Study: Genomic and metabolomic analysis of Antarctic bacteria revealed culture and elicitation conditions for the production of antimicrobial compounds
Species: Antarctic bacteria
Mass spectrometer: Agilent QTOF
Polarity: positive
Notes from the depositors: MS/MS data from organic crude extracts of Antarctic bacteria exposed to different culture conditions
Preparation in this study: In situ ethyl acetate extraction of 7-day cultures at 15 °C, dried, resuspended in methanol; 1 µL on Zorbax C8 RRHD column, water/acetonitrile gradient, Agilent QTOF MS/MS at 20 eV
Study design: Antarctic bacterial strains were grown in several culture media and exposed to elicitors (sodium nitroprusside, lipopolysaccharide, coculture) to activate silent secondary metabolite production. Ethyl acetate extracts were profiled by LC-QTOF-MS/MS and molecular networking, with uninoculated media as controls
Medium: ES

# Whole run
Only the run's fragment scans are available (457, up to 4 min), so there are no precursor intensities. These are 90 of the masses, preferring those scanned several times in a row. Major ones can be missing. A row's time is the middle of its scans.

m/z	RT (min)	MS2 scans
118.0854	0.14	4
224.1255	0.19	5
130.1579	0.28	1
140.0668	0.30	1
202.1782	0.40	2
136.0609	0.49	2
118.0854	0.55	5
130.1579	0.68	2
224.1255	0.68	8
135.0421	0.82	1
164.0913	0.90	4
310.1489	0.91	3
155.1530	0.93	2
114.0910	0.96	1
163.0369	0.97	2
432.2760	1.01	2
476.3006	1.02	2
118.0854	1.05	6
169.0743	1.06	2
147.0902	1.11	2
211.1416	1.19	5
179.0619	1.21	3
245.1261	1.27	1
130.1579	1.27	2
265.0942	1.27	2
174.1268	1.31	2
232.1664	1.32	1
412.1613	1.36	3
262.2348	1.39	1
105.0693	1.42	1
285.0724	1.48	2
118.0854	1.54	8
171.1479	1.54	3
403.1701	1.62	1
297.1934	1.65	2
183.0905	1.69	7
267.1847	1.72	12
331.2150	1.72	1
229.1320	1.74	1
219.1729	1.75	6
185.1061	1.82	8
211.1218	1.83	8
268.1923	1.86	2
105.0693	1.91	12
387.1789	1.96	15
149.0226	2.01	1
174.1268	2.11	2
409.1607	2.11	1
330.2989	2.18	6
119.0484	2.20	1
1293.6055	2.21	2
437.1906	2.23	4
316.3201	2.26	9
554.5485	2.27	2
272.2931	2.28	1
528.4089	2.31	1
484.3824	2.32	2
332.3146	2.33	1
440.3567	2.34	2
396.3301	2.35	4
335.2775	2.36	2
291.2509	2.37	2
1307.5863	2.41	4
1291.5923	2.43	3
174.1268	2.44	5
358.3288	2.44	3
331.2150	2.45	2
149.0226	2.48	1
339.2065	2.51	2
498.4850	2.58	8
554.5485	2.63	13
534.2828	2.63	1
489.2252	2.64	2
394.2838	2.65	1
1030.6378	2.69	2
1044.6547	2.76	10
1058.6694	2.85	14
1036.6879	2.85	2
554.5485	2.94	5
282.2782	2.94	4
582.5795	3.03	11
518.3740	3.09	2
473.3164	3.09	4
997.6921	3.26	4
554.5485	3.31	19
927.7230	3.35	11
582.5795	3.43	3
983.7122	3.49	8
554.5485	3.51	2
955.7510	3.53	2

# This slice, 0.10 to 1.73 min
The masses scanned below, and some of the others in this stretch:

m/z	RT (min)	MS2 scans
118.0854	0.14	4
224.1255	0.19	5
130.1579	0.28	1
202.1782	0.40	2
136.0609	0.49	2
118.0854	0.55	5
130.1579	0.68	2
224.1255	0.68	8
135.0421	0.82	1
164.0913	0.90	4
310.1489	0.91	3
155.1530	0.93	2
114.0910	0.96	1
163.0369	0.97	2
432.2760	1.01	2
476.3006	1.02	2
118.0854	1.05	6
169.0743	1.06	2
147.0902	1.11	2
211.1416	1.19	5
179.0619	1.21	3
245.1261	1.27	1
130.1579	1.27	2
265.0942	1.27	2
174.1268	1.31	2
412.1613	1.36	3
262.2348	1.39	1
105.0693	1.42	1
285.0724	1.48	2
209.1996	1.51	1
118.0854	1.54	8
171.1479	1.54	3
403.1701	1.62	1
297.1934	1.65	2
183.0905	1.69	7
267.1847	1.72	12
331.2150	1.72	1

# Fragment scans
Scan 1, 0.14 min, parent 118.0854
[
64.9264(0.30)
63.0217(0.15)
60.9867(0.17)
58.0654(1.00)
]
Composition C5H12NO2+; not identified further. Estimated probability 0.97.

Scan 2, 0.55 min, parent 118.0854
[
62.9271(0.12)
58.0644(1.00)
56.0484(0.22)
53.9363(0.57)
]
Composition C5H12NO2+; not identified further. Estimated probability 0.99.

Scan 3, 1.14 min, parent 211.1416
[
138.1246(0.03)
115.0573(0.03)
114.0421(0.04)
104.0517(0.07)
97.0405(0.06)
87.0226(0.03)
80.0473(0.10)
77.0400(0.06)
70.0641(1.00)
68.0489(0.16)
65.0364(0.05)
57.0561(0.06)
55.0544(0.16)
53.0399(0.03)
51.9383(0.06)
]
Likely formula C11H18N2O2 ([M+H]+, ion C11H19N2O2+). Estimated probability 0.95.
Chance of each structure for C11H18N2O2 [M+H]+:
  Cyclo(proline-leucine), CC(C)CC1NC(=O)C2CCCN2C1=O: 22%
  something else: 78%

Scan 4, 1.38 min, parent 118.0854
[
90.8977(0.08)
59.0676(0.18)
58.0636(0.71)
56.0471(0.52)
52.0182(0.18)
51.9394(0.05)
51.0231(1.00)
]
Composition C5H12NO2+; not identified further. Estimated probability 0.91.

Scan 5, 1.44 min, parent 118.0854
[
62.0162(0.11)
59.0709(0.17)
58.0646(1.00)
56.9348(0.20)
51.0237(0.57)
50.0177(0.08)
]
Composition C5H12NO2+; not identified further. Estimated probability 1.00.

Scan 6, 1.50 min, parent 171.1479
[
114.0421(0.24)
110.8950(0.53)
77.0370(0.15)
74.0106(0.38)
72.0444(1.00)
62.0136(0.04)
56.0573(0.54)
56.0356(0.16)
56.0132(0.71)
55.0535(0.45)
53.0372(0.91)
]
Likely formula C9H18N2O ([M+H]+, ion C9H19N2O+). This scan alone may not settle the call. Estimated probability 0.87.

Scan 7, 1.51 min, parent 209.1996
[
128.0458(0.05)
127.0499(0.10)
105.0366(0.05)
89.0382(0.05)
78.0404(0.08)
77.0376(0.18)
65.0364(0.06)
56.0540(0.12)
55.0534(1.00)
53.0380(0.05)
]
Composition C13H25N2+; not identified further. This scan alone may not settle the call. Estimated probability 0.97.

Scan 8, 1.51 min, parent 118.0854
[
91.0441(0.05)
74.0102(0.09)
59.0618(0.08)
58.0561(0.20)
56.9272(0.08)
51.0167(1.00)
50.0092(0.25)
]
Composition C5H12NO2+; not identified further. This scan alone may not settle the call. Some main peaks are unassigned, so the spectrum may be mixed.

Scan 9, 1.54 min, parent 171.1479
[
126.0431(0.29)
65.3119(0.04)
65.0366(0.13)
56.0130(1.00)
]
Likely formula C9H18N2O ([M+H]+, ion C9H19N2O+). This scan alone may not settle the call. Estimated probability 0.77.

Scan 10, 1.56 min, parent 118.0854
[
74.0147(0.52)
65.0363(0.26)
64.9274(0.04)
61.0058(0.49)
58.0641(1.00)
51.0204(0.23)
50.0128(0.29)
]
Ion formula probably C5H12NO2+. This scan alone may not settle the call.

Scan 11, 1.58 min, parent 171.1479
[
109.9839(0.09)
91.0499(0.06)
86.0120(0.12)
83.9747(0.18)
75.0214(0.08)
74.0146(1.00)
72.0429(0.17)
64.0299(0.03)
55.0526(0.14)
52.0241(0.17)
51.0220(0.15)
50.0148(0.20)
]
Composition C9H19N2O+; not identified further. This scan alone may not settle the call.

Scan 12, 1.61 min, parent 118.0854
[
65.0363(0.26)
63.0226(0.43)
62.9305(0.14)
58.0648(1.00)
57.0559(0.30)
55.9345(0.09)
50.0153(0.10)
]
Composition C5H12NO2+; not identified further. Estimated probability 1.00.

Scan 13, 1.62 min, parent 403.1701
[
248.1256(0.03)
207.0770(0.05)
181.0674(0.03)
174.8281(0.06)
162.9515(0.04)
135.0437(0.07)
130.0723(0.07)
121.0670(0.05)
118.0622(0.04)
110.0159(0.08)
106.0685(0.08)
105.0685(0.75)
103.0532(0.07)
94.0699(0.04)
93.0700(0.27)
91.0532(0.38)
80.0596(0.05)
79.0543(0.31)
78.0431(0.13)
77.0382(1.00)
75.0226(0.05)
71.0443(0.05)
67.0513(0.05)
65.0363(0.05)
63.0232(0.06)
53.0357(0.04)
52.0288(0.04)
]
Tentative formulas, best first: C20H28NaO7+ 0.14. Small ions: 93.0700 C7H9+, 79.0543 C6H7+, 63.0232 C5H3+.

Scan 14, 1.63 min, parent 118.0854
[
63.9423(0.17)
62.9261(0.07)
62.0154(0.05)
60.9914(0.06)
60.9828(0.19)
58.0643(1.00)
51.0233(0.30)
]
Composition C5H12NO2+; not identified further. Estimated probability 0.92.

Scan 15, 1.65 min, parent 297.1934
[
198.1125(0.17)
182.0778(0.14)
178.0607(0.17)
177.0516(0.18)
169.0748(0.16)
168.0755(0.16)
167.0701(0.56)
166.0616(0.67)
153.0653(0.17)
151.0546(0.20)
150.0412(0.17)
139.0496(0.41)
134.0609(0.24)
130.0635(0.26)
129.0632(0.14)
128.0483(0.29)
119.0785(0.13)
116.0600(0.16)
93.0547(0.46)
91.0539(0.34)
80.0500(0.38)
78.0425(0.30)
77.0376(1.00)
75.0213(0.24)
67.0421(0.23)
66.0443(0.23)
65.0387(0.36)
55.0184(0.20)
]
Likely formula C19H24N2O ([M+H]+, ion C19H25N2O+). Some main peaks are unassigned, so the spectrum may be mixed.

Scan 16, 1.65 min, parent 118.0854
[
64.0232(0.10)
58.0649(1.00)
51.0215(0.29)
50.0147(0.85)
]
Ion formula probably C5H12NO2+. Estimated probability 0.56.

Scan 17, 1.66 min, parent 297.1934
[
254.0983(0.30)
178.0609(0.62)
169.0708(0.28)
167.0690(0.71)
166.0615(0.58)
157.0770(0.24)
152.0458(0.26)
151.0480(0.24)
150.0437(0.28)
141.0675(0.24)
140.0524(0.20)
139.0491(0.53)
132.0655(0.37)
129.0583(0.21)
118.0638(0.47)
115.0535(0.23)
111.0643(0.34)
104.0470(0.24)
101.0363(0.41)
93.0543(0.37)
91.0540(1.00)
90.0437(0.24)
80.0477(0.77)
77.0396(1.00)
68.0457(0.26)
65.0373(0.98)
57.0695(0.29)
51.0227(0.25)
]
Ion formula probably C19H25N2O+. This scan alone may not settle the call. Some main peaks are unassigned, so the spectrum may be mixed.

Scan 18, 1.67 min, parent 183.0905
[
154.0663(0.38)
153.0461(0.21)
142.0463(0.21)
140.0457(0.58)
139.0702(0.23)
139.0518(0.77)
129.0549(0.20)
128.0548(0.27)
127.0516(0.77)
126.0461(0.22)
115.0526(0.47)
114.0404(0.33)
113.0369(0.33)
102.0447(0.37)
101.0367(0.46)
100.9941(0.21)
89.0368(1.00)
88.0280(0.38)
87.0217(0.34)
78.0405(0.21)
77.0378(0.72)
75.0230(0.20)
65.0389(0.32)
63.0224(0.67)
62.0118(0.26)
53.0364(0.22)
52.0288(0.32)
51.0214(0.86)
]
Composition C12H11N2+; not identified further. This scan alone may not settle the call.

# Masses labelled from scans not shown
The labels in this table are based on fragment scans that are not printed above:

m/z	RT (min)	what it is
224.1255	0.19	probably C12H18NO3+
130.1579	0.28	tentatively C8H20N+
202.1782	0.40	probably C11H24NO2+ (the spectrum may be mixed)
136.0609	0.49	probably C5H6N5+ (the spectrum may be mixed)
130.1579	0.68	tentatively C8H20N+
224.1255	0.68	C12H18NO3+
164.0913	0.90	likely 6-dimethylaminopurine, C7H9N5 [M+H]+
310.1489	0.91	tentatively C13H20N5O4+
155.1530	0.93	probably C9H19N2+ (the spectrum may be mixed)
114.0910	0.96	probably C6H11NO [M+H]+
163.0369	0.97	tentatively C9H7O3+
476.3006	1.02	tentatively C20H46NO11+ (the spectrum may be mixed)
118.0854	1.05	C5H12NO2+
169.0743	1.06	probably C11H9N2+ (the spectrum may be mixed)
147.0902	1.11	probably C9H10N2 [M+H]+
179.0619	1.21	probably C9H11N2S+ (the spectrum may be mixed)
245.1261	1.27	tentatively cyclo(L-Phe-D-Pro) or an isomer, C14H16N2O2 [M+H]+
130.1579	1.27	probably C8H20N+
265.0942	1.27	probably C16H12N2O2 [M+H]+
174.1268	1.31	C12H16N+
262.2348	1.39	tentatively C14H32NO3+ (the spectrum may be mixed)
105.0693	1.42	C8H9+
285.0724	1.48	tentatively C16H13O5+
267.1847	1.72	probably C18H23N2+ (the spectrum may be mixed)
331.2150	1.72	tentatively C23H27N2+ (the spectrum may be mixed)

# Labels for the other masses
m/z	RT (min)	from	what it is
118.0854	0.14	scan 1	C5H12NO2+
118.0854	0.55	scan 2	C5H12NO2+
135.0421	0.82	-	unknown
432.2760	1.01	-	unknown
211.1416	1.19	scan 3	probably C11H18N2O2 [M+H]+
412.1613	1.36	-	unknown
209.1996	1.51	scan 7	probably C13H25N2+
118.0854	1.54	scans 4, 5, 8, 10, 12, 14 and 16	C5H12NO2+
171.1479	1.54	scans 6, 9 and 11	probably C9H18N2O [M+H]+
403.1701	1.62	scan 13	unknown
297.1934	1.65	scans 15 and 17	probably C19H24N2O [M+H]+ (the spectrum may be mixed)
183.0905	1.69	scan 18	probably C12H11N2+